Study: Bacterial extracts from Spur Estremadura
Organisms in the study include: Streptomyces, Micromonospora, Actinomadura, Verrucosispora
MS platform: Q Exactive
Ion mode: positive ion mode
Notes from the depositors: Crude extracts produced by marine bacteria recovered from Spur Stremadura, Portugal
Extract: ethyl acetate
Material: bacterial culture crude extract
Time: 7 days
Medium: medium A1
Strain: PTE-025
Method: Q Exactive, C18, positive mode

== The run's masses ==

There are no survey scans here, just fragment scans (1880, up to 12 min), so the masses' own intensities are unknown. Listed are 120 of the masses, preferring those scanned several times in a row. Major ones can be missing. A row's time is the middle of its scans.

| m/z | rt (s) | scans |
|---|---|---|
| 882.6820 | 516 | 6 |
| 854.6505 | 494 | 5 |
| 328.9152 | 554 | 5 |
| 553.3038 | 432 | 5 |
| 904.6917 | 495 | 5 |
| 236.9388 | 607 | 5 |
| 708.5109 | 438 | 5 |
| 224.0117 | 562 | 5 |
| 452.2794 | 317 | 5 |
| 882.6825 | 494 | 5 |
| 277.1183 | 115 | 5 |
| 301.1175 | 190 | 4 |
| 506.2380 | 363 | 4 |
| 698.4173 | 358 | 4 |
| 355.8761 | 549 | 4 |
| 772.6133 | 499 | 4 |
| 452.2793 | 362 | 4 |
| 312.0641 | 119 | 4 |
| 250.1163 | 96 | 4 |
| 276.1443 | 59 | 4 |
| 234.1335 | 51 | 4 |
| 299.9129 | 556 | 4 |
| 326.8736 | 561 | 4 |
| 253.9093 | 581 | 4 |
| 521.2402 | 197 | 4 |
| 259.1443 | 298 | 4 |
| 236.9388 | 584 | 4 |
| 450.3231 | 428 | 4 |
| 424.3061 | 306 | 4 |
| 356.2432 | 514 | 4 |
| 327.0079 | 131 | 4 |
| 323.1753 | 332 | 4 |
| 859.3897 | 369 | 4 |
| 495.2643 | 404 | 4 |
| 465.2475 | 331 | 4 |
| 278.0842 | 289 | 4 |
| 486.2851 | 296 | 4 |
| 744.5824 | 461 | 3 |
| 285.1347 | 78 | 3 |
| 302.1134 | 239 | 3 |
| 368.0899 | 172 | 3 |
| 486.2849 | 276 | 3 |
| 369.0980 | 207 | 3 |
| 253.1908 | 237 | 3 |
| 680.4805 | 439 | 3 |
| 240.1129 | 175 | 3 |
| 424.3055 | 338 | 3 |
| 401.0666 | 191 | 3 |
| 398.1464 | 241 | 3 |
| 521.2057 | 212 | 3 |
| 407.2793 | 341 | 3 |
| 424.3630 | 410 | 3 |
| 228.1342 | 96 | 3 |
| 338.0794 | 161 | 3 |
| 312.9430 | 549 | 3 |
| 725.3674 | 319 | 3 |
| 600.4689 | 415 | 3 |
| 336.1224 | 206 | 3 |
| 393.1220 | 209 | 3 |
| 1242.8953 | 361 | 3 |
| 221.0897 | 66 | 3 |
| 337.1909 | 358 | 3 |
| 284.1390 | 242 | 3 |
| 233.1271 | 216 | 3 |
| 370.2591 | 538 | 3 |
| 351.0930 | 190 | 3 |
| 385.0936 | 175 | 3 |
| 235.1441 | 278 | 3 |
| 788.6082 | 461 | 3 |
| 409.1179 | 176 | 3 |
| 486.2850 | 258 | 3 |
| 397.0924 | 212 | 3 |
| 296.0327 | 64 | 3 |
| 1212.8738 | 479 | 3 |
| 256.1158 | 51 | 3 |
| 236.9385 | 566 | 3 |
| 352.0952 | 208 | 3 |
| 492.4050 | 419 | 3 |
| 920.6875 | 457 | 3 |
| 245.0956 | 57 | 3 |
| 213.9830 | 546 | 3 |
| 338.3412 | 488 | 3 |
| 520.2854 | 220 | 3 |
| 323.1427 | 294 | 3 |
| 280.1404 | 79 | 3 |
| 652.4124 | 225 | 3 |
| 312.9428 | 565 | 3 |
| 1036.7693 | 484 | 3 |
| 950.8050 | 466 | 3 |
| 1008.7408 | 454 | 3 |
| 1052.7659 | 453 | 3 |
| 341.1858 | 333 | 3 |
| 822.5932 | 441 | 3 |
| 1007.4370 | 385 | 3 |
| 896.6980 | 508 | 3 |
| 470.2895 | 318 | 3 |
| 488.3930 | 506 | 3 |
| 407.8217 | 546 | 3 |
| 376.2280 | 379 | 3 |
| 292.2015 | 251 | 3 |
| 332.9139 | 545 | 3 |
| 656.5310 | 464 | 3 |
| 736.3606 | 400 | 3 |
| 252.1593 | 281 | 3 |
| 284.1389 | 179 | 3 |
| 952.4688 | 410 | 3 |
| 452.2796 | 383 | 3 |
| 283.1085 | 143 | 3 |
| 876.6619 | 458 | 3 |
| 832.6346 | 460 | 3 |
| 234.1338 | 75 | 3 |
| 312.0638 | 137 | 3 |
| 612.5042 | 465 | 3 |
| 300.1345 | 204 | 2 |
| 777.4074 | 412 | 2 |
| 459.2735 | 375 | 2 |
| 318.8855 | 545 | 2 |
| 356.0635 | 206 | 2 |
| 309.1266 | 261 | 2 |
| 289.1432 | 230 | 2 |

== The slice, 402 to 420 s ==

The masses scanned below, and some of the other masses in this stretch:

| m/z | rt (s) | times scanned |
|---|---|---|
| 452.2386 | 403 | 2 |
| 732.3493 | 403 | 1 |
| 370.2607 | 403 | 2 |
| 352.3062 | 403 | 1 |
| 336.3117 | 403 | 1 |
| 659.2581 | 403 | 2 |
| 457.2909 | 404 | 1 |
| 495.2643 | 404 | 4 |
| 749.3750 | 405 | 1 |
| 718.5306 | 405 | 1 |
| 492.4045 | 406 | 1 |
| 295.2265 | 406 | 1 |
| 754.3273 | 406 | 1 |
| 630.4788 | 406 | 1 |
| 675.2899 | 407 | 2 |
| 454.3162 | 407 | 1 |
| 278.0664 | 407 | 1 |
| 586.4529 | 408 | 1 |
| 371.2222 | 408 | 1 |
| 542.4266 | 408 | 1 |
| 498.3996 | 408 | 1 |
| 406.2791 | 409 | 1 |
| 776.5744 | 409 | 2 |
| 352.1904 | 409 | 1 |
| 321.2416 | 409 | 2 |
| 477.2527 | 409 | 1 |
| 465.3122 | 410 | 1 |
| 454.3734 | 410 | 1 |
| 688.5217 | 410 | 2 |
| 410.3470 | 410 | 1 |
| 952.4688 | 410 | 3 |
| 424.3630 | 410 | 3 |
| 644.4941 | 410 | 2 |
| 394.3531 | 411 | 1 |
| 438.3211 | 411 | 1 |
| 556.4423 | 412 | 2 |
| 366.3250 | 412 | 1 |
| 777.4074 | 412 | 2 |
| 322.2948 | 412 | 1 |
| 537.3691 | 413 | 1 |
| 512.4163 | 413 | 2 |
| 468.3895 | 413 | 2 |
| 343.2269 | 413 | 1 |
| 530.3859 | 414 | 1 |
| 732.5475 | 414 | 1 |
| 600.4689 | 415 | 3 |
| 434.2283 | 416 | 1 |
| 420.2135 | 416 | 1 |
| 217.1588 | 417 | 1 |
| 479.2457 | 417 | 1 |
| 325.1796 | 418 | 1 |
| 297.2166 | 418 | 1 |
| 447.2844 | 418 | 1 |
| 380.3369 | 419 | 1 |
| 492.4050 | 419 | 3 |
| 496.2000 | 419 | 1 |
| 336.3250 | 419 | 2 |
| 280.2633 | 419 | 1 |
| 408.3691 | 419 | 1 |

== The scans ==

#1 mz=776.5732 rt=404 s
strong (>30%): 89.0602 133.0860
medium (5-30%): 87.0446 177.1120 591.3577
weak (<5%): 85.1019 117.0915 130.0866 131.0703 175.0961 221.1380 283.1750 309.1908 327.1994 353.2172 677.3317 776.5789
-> Tentative composition C38H82NO14+. Likely class: Organooxygen compounds.
Fragment ions: 87.0446 = C4H7O2+ | 89.0602 = C4H9O2+ | 131.0703 = C6H11O3+ | 133.0860 = C6H13O3+ | 177.1120 = C8H17O4+ | 221.1380 = C10H21O5+ | 591.3577 = C26H55O14+ (C12H27N lost) | 776.5789 = precursor
Structure candidates for C38H78O14 [M+NH4]+, most likely first: CCCCCCCCCCCCOCCOCCOCCOCCOCCOCCOCCOCCOCCOCCOCCOCCOCCO, p=0.42 | other, p=0.58

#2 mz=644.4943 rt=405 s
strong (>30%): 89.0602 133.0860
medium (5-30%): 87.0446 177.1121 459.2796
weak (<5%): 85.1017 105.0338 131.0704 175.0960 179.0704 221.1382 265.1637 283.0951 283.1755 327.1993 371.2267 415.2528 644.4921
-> Level 3: related to the [M+NH4]+ ion of Polidocanol, CCCCCCCCCCCCOCCOCCOCCOCCOCCOCCOCCOCCOCCO, with +C2H4O (+44.0262 Da). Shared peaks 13, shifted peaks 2. Likely C32H66O11, observed as [M+NH4]+. The scaffold is a hypothesis.
Fragment ions: 85.1017 = C6H13+ | 87.0446 = C4H7O2+ | 89.0602 = C4H9O2+ | 131.0704 = C6H11O3+ | 133.0860 = C6H13O3+ | 175.0960 = C8H15O4+ | 177.1121 = C8H17O4+ | 221.1382 = C10H21O5+ | 265.1637 = C12H25O6+ | 283.1755 = C12H27O7+ | 371.2267 = C16H35O9+ | 415.2528 = C18H39O10+ | 459.2796 = C20H43O11+ (C12H27N lost) | 644.4921 = precursor

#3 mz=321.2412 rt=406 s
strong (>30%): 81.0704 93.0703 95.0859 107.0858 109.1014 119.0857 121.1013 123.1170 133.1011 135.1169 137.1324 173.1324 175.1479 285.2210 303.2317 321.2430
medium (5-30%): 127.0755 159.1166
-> Likely formula C20H32O3 ([M+H]+, ion C20H33O3+).
Fragment ions: 81.0704 = C6H9+ | 93.0703 = C7H9+ | 95.0859 = C7H11+ | 107.0858 = C8H11+ | 109.1014 = C8H13+ | 119.0857 = C9H11+ | 121.1013 = C9H13+ | 123.1170 = C9H15+ (C11H18O3 lost) | 127.0755 = C7H11O2+ (C13H22O lost) | 133.1011 = C10H13+ (C10H20O3 lost) | 135.1169 = C10H15+ (C10H18O3 lost) | 137.1324 = C10H17+ (C10H16O3 lost) | 159.1166 = C12H15+ (C8H18O3 lost) | 173.1324 = C13H17+ (C7H16O3 lost) | 175.1479 = C13H19+ (C7H14O3 lost) | 285.2210 = C20H29O+ (2 H2O lost) | 303.2317 = C20H31O2+ (H2O lost) | 321.2430 = precursor

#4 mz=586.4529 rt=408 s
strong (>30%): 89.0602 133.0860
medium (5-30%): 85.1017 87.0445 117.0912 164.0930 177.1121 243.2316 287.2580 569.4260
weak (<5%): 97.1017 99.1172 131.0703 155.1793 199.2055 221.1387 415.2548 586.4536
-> Tentatively CCCCCCCCCCCOCCOCCOCCOCCOCCOCCOCCOCCOCCO or a related isomer (C29H60O10, [M+NH4]+). Likely class: Organooxygen compounds.
Fragment ions: 85.1017 = C6H13+ | 87.0445 = C4H7O2+ | 89.0602 = C4H9O2+ | 99.1172 = C7H15+ | 117.0912 = C6H13O2+ | 133.0860 = C6H13O3+ | 177.1121 = C8H17O4+ | 243.2316 = C15H31O2+ | 287.2580 = C17H35O3+ | 415.2548 = C18H39O10+ (C11H25N lost) | 569.4260 = C29H61O10+ (NH3 lost) | 586.4536 = precursor

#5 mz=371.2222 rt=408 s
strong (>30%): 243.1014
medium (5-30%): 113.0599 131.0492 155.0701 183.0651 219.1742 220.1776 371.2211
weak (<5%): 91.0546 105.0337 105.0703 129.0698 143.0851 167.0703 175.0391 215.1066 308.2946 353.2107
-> Tentative composition C23H31O4+.
Fragment ions: 113.0599 = C6H9O2+ | 131.0492 = C9H7O+ | 155.0701 = C8H11O3+ | 167.0703 = C9H11O3+ | 183.0651 = C9H11O4+ (C14H20 lost) | 219.1742 = C15H23O+ (C8H8O3 lost) | 243.1014 = C15H15O3+ (C8H16O lost) | 353.2107 = C23H29O3+ (H2O lost) | 371.2211 = precursor

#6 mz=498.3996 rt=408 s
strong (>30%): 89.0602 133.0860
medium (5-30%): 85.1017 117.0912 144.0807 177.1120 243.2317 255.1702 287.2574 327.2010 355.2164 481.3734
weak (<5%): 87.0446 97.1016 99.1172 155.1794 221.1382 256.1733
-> Tentatively CCCCCCCCCCCOCCOCCOCCOCCOCCOCCOCCO or a related isomer (C25H52O8, [M+NH4]+). Likely class: Organooxygen compounds.
Fragment ions: 85.1017 = C6H13+ | 89.0602 = C4H9O2+ | 117.0912 = C6H13O2+ | 133.0860 = C6H13O3+ | 155.1794 = C11H23+ | 177.1120 = C8H17O4+ | 243.2317 = C15H31O2+ | 327.2010 = C14H31O8+ (C11H25N lost) | 481.3734 = C25H53O8+ (NH3 lost)

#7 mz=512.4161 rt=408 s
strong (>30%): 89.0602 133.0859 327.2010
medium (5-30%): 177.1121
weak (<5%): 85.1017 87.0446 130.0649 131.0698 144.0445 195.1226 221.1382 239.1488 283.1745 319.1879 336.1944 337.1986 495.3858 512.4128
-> Likely formula C26H54O8 ([M+NH4]+, ion C26H58NO8+). Likely class: Organooxygen compounds.
Fragment ions: 89.0602 = C4H9O2+ | 133.0859 = C6H13O3+ | 177.1121 = C8H17O4+ | 283.1745 = C12H27O7+ | 327.2010 = C14H31O8+ (C12H27N lost) | 512.4128 = precursor

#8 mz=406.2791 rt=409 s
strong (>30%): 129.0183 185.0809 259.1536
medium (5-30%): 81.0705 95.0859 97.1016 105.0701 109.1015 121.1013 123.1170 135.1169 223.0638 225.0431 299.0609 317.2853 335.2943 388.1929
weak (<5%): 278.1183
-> Tentatively CCCCCCOC(=O)C(O)(CC(=O)OCCCC)CC(=O)OCCCC or a related isomer (C20H36O7, [M+NH4]+). Likely class: Carboxylic acids and derivatives.
Fragment ions: 81.0705 = C6H9+ | 95.0859 = C7H11+ | 97.1016 = C7H13+ | 105.0701 = C8H9+ | 109.1015 = C8H13+ | 121.1013 = C9H13+ | 123.1170 = C9H15+ | 129.0183 = C5H5O4+ | 135.1169 = C10H15+ | 185.0809 = C9H13O4+ | 259.1536 = C13H23O5+ (C7H17NO2 lost)
Structure candidates for C20H36O7 [M+NH4]+, most likely first: CCCCCCOC(=O)C(O)(CC(=O)OCCCC)CC(=O)OCCCC, p=0.08 | CCCCCCOC(=O)CC(O)(CC(=O)OCCCC)C(=O)OCCCC (in silico), p=0.04 | other, p=0.88

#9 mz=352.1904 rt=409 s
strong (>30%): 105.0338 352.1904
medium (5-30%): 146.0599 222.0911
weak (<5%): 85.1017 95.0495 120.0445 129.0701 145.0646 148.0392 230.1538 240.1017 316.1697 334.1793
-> Composition C22H26NO3+; not identified further.
Fragment ions: 95.0495 = C6H7O+ | 105.0338 = C7H5O+ | 146.0599 = C9H8NO+ | 222.0911 = C15H12NO+ (C7H14O2 lost) | 230.1538 = C15H20NO+ (C7H6O2 lost) | 352.1904 = precursor

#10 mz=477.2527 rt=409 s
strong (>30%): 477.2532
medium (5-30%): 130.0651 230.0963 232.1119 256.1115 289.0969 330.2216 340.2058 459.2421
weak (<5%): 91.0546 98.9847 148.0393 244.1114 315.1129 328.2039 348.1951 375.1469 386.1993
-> Tentative composition C32H33N2O2+. This ion alone may not settle the call.
Fragment ions: 91.0546 = C7H7+ | 130.0651 = C9H8N+ | 148.0393 = C8H6NO2+ | 230.0963 = C17H12N+ | 232.1119 = C17H14N+ | 244.1114 = C18H14N+ | 256.1115 = C19H14N+ | 289.0969 = C18H13N2O2+ (C14H20 lost) | 315.1129 = C20H15N2O2+ (C12H18 lost) | 330.2216 = C24H28N+ (C8H5NO2 lost) | 340.2058 = C25H26N+ (C7H7NO2 lost) | 348.1951 = C23H26NO2+ (C9H7N lost) | 386.1993 = C25H26N2O2+• | 459.2421 = C32H31N2O+ (H2O lost) | 477.2532 = precursor

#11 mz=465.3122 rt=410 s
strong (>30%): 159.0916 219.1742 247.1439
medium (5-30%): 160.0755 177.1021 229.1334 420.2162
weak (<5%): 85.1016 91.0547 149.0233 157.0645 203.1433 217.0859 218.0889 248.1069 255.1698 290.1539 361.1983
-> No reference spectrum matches. Ranked ion formulas (unconfirmed): C29H41N2O3+ 0.18. By mass alone: 159.0916 C10H11N2+.

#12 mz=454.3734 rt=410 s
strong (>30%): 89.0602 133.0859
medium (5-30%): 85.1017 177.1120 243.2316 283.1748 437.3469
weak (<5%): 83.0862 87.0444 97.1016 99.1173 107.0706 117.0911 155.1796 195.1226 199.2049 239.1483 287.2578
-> Tentatively CCCCCCCCCCCOCCOCCOCCOCCOCCOCCO or a related isomer (C23H48O7, [M+NH4]+). Likely class: Organooxygen compounds.
Fragment ions: 85.1017 = C6H13+ | 89.0602 = C4H9O2+ | 133.0859 = C6H13O3+ | 177.1120 = C8H17O4+ | 243.2316 = C15H31O2+ | 283.1748 = C12H27O7+ (C11H25N lost) | 437.3469 = C23H49O7+ (NH3 lost)

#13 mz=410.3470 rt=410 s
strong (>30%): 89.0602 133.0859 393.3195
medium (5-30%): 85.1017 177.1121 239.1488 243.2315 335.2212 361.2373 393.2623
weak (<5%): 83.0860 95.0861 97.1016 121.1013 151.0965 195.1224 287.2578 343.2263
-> Tentatively 2-[2-[2-[2-(2-undecoxyethoxy)ethoxy]ethoxy]ethoxy]ethanol, CCCCCCCCCCCOCCOCCOCCOCCOCCO or a related isomer (C21H44O6, [M+NH4]+). Likely class: Organooxygen compounds.
Fragment ions: 85.1017 = C6H13+ | 97.1016 = C7H13+ | 239.1488 = C10H23O6+ (C11H25N lost) | 393.3195 = C21H45O6+ (NH3 lost)

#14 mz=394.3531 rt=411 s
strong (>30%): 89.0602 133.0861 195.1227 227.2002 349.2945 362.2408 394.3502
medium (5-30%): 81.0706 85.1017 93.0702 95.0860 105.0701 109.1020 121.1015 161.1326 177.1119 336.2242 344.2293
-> Likely formula C21H44O5 ([M+NH4]+, ion C21H48NO5+). Likely class: Organooxygen compounds.
Fragment ions: 81.0706 = C6H9+ | 85.1017 = C6H13+ | 93.0702 = C7H9+ | 95.0860 = C7H11+ | 105.0701 = C8H9+ | 109.1020 = C8H13+ | 121.1015 = C9H13+ | 161.1326 = C12H17+ | 195.1227 = C8H19O5+ (C13H29N lost) | 349.2945 = C19H41O5+ (C2H7N lost) | 394.3502 = precursor
Structure candidates for C21H44O5 [M+NH4]+, most likely first: 2-[2-[2-(2-tridecoxyethoxy)ethoxy]ethoxy]ethanol, CCCCCCCCCCCCCOCCOCCOCCOCCO, p=0.41 | other, p=0.59

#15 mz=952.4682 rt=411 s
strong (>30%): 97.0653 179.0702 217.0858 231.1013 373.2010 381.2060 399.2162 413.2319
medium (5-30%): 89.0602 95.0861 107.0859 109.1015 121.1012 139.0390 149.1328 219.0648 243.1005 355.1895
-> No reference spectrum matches. Formula: undetermined. By mass alone: 149.1328 C11H17+, 121.1012 C9H13+, 109.1015 C8H13+, 107.0859 C8H11+, 97.0653 C6H9O+, 95.0861 C7H11+, 89.0602 C4H9O2+.

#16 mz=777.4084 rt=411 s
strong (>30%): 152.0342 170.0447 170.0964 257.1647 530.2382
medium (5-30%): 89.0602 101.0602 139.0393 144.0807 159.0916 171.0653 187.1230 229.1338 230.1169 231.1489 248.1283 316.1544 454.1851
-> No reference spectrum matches. Formula: undetermined. By mass alone: 170.0964 C12H12N+, 159.0916 C10H11N2+, 144.0807 C10H10N+, 139.0393 C7H7O3+, 101.0602 C5H9O2+, 89.0602 C4H9O2+.

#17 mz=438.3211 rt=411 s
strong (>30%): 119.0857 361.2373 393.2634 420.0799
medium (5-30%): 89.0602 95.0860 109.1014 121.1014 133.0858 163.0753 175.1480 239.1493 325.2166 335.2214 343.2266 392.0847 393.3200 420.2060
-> Tentative composition C25H44NO5+.
Fragment ions: 95.0860 = C7H11+ | 109.1014 = C8H13+ | 119.0857 = C9H11+ | 121.1014 = C9H13+ | 163.0753 = C10H11O2+ | 175.1480 = C13H19+ | 325.2166 = C22H29O2+ | 335.2214 = C20H31O4+ (C5H13NO lost) | 343.2266 = C22H31O3+ | 361.2373 = C22H33O4+ | 393.2634 = C23H37O5+ (C2H7N lost)
Structure candidates for C25H40O5 [M+NH4]+, most likely first: Aplysinoplide C, CC(=CCCC(=CCC1OC(=O)C=C1CO)CO)CCC1C(C)(C)CCCC1(C)O, p=0.10 | other, p=0.90

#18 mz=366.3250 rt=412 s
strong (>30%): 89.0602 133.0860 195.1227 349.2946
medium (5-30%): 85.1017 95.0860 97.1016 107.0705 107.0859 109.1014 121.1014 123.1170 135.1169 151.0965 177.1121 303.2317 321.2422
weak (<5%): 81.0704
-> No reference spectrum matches. Formula: undetermined. By mass alone: 135.1169 C10H15+, 123.1170 C9H15+, 121.1014 C9H13+, 109.1014 C8H13+, 107.0859 C8H11+, 107.0705 C4H11O3+, 97.1016 C7H13+, 95.0860 C7H11+, 89.0602 C4H9O2+, 85.1017 C6H13+.

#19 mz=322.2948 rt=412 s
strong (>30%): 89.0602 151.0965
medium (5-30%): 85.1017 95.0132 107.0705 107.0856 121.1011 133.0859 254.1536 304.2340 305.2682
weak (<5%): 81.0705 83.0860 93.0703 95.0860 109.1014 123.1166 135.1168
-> Tentatively 2-[2-(2-undecoxyethoxy)ethoxy]ethanol, CCCCCCCCCCCOCCOCCOCCO or a related isomer (C17H36O4, [M+NH4]+). Likely class: Organooxygen compounds.
Fragment ions: 81.0705 = C6H9+ | 85.1017 = C6H13+ | 95.0860 = C7H11+ | 107.0705 = C4H11O3+ | 107.0856 = C8H11+ | 109.1014 = C8H13+ | 121.1011 = C9H13+ | 151.0965 = C6H15O4+ (C11H25N lost) | 305.2682 = C17H37O4+ (NH3 lost)

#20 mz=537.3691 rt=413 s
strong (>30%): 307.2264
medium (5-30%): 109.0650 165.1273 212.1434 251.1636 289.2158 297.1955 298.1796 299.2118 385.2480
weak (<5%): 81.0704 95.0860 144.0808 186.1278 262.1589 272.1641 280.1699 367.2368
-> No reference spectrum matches. Ranked ion formulas (unconfirmed): C33H49N2O4+ 0.26.

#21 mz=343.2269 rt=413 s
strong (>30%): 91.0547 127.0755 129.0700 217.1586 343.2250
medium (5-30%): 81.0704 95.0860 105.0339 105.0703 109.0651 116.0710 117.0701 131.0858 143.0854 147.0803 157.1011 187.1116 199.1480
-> Composition C22H31O3+; not identified further.
Fragment ions: 81.0704 = C6H9+ | 91.0547 = C7H7+ | 95.0860 = C7H11+ | 105.0339 = C7H5O+ | 105.0703 = C8H9+ | 109.0651 = C7H9O+ | 117.0701 = C9H9+ | 127.0755 = C7H11O2+ | 129.0700 = C10H9+ | 131.0858 = C10H11+ | 143.0854 = C11H11+ | 147.0803 = C10H11O+ (C12H20O2 lost) | 157.1011 = C12H13+ (C10H18O3 lost) | 187.1116 = C13H15O+ (C9H16O2 lost) | 199.1480 = C15H19+ (C7H12O3 lost) | 217.1586 = C15H21O+ (C7H10O2 lost) | 343.2250 = precursor

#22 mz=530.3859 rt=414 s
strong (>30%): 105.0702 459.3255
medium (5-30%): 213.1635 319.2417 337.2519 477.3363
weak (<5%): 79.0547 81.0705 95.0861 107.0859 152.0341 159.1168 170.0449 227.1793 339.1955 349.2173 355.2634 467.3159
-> Likely formula C32H48O5 ([M+NH4]+, ion C32H52NO5+). Likely class: Steroids and steroid derivatives.
Fragment ions: 105.0702 = C8H9+ | 213.1635 = C16H21+ | 227.1793 = C17H23+ | 337.2519 = C24H33O+ (C8H19NO4 lost) | 459.3255 = C32H43O2+ | 467.3159 = C30H43O4+ | 477.3363 = C32H45O3+ (2 H2O + NH3 lost)
Structure candidates for C32H48O5 [M+NH4]+, most likely first: Cc1ccc(COC(=O)CCC(C)C2CCC3C4C(O)CC5CC(O)CCC5(C)C4CC(O)C23C)cc1, p=0.17 | CC(CCC(=O)OCCc1ccccc1)C1CCC2C3C(O)CC4CC(O)CCC4(C)C3CC(O)C12C (in silico), p=0.09 | other, p=0.74

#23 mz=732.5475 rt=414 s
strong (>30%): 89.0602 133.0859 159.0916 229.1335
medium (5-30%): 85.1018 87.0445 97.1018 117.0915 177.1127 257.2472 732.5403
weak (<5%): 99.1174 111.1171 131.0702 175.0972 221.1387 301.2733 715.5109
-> Tentatively CCCCCCCCCCCCOCCOCCOCCOCCOCCOCCOCCOCCOCCOCCOCCOCCO or a related isomer (C36H74O13, [M+NH4]+). Likely class: Organooxygen compounds.
Fragment ions: 85.1018 = C6H13+ | 87.0445 = C4H7O2+ | 89.0602 = C4H9O2+ | 97.1018 = C7H13+ | 117.0915 = C6H13O2+ | 131.0702 = C6H11O3+ | 133.0859 = C6H13O3+ | 177.1127 = C8H17O4+ | 257.2472 = C16H33O2+ | 732.5403 = precursor

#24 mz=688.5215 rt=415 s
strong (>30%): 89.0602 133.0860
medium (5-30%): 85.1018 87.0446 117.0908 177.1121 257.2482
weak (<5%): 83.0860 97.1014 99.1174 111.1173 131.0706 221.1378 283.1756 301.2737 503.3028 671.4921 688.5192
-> Level 3: related to the [M+NH4]+ ion of Polidocanol, CCCCCCCCCCCCOCCOCCOCCOCCOCCOCCOCCOCCOCCO, with +C4H8O2 (+88.0524 Da). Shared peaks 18, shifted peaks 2. That gives C34H70O12 ([M+NH4]+). Treat the relationship as a lead only.
Fragment ions: 83.0860 = C6H11+ | 85.1018 = C6H13+ | 87.0446 = C4H7O2+ | 89.0602 = C4H9O2+ | 97.1014 = C7H13+ | 99.1174 = C7H15+ | 111.1173 = C8H15+ | 117.0908 = C6H13O2+ | 131.0706 = C6H11O3+ | 133.0860 = C6H13O3+ | 177.1121 = C8H17O4+ | 221.1378 = C10H21O5+ | 257.2482 = C16H33O2+ | 283.1756 = C12H27O7+ | 301.2737 = C18H37O3+ | 671.4921 = C34H71O12+ (NH3 lost) | 688.5192 = precursor

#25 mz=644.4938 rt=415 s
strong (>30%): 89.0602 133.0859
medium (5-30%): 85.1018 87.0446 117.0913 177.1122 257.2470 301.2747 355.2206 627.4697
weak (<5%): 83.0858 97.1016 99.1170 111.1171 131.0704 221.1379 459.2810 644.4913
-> Tentatively CCCCCCCCCCCCOCCOCCOCCOCCOCCOCCOCCOCCOCCOCCO or a related isomer (C32H66O11, [M+NH4]+). Likely class: Organooxygen compounds.
Fragment ions: 85.1018 = C6H13+ | 87.0446 = C4H7O2+ | 89.0602 = C4H9O2+ | 97.1016 = C7H13+ | 117.0913 = C6H13O2+ | 133.0859 = C6H13O3+ | 177.1122 = C8H17O4+ | 257.2470 = C16H33O2+ | 301.2747 = C18H37O3+ | 627.4697 = C32H67O11+ (NH3 lost) | 644.4913 = precursor

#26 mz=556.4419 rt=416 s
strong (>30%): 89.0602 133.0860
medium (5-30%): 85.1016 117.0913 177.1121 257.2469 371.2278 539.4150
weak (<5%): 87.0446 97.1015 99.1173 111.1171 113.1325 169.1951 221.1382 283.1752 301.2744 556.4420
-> Tentatively Octaethylene glycol monododecyl ether, CCCCCCCCCCCCOCCOCCOCCOCCOCCOCCOCCOCCO or a related isomer (C28H58O9, [M+NH4]+). Likely class: Organooxygen compounds.
Fragment ions: 85.1016 = C6H13+ | 87.0446 = C4H7O2+ | 89.0602 = C4H9O2+ | 97.1015 = C7H13+ | 117.0913 = C6H13O2+ | 133.0860 = C6H13O3+ | 177.1121 = C8H17O4+ | 257.2469 = C16H33O2+ | 371.2278 = C16H35O9+ (C12H27N lost) | 539.4150 = C28H59O9+ (NH3 lost) | 556.4420 = precursor

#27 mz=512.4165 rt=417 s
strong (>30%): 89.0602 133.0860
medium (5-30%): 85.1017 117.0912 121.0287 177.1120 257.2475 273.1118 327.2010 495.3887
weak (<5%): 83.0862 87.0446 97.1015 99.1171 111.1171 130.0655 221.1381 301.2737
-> Tentatively Dodecylheptaglycol, CCCCCCCCCCCCOCCOCCOCCOCCOCCOCCOCCO or a related isomer (C26H54O8, [M+NH4]+). Likely class: Organooxygen compounds.
Fragment ions: 85.1017 = C6H13+ | 87.0446 = C4H7O2+ | 89.0602 = C4H9O2+ | 117.0912 = C6H13O2+ | 121.0287 = C7H5O2+ | 133.0860 = C6H13O3+ | 177.1120 = C8H17O4+ | 257.2475 = C16H33O2+ | 327.2010 = C14H31O8+ (C12H27N lost) | 495.3887 = C26H55O8+ (NH3 lost)

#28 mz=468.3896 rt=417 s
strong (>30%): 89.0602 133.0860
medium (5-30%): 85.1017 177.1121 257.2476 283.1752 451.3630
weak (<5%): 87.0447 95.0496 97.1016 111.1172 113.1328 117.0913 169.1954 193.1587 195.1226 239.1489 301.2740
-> Likely formula C24H50O7 ([M+NH4]+, ion C24H54NO7+). Likely class: Organooxygen compounds.
Fragment ions: 85.1017 = C6H13+ | 97.1016 = C7H13+ | 257.2476 = C16H33O2+ | 283.1752 = C12H27O7+ (C12H27N lost) | 451.3630 = C24H51O7+ (NH3 lost)
Structure candidates for C24H50O7 [M+NH4]+, most likely first: Hexaethylene glycol monododecyl ether, CCCCCCCCCCCCOCCOCCOCCOCCOCCOCCO, p=0.38 | CCCCCCCCCCC(C)OCCOCCOCCOCCOCCOCCO (in silico), p=0.05 | other, p=0.57

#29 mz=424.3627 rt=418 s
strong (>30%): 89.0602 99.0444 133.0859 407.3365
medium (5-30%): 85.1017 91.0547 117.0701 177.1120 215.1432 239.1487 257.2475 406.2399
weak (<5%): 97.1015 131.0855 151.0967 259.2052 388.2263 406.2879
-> Tentatively Laureth-5, CCCCCCCCCCCCOCCOCCOCCOCCOCCO or a related isomer (C22H46O6, [M+NH4]+). Likely class: Organooxygen compounds.
Fragment ions: 85.1017 = C6H13+ | 91.0547 = C7H7+ | 99.0444 = C5H7O2+ | 117.0701 = C9H9+ | 131.0855 = C10H11+ | 239.1487 = C10H23O6+ (C12H27N lost) | 407.3365 = C22H47O6+ (NH3 lost)

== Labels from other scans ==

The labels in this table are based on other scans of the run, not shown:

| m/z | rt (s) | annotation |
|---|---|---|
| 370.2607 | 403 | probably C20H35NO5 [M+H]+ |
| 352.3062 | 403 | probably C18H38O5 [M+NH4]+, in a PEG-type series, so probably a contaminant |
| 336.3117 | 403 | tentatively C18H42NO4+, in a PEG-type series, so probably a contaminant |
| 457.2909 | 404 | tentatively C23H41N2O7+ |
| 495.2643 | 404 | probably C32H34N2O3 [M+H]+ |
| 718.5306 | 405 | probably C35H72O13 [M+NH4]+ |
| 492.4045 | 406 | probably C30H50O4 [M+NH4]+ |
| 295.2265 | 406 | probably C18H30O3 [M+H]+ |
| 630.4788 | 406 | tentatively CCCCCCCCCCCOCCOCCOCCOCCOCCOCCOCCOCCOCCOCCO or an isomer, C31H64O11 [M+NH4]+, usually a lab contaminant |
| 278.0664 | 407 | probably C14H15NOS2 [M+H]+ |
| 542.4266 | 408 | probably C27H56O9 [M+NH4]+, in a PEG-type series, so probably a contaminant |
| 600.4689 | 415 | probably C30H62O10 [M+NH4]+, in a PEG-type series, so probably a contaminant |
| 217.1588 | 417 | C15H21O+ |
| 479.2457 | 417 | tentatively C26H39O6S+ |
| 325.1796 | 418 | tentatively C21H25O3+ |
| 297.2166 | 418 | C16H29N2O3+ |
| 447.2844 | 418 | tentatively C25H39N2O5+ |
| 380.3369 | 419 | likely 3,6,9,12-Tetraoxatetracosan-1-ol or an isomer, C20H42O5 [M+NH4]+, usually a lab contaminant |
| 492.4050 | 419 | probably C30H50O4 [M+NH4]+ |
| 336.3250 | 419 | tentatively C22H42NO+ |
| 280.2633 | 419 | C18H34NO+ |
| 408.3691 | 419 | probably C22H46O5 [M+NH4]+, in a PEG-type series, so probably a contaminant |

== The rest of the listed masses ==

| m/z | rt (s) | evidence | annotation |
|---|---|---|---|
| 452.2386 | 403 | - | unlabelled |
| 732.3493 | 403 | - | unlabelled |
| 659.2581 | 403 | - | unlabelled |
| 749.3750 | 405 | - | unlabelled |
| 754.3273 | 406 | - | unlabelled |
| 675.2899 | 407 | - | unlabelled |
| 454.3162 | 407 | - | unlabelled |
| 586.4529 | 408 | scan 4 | tentatively CCCCCCCCCCCOCCOCCOCCOCCOCCOCCOCCOCCOCCO or an isomer, C29H60O10 [M+NH4]+, usually a lab contaminant |
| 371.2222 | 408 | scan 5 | tentatively C23H31O4+ |
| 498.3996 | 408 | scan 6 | tentatively CCCCCCCCCCCOCCOCCOCCOCCOCCOCCOCCO or an isomer, C25H52O8 [M+NH4]+, usually a lab contaminant |
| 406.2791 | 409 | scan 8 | tentatively CCCCCCOC(=O)C(O)(CC(=O)OCCCC)CC(=O)OCCCC or an isomer, C20H36O7 [M+NH4]+, usually a lab contaminant |
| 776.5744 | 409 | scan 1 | tentatively C38H82NO14+, in a PEG-type series, so probably a contaminant |
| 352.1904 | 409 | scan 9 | C22H26NO3+ |
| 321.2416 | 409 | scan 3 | probably C20H32O3 [M+H]+ |
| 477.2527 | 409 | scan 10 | tentatively C32H33N2O2+ |
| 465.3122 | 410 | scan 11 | unlabelled |
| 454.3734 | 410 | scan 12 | tentatively CCCCCCCCCCCOCCOCCOCCOCCOCCOCCO or an isomer, C23H48O7 [M+NH4]+, usually a lab contaminant |
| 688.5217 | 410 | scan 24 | probably C34H70O12 [M+NH4]+, in a PEG-type series, so probably a contaminant |
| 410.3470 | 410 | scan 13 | tentatively 2-[2-[2-[2-(2-undecoxyethoxy)ethoxy]ethoxy]ethoxy]ethanol or an isomer, C21H44O6 [M+NH4]+, usually a lab contaminant |
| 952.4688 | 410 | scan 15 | unlabelled |
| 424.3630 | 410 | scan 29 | tentatively Laureth-5 or an isomer, C22H46O6 [M+NH4]+, usually a lab contaminant |
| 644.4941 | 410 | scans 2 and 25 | tentatively CCCCCCCCCCCCOCCOCCOCCOCCOCCOCCOCCOCCOCCOCCO or an isomer, C32H66O11 [M+NH4]+, usually a lab contaminant |
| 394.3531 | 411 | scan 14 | probably C21H44O5 [M+NH4]+ |
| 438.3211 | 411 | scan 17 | tentatively C25H44NO5+ |
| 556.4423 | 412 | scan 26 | tentatively Octaethylene glycol monododecyl ether or an isomer, C28H58O9 [M+NH4]+, usually a lab contaminant |
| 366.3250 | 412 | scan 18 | unlabelled |
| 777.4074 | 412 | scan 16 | unlabelled |
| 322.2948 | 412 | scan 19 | tentatively 2-[2-(2-undecoxyethoxy)ethoxy]ethanol or an isomer, C17H36O4 [M+NH4]+, usually a lab contaminant |
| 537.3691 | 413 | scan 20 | unlabelled |
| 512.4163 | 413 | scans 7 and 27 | tentatively Dodecylheptaglycol or an isomer, C26H54O8 [M+NH4]+, usually a lab contaminant |
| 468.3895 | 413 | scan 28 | probably C24H50O7 [M+NH4]+, in a PEG-type series, so probably a contaminant |
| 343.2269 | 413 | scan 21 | C22H31O3+ |
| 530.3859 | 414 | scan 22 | probably C32H48O5 [M+NH4]+ |
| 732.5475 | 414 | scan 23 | tentatively CCCCCCCCCCCCOCCOCCOCCOCCOCCOCCOCCOCCOCCOCCOCCOCCO or an isomer, C36H74O13 [M+NH4]+, usually a lab contaminant |
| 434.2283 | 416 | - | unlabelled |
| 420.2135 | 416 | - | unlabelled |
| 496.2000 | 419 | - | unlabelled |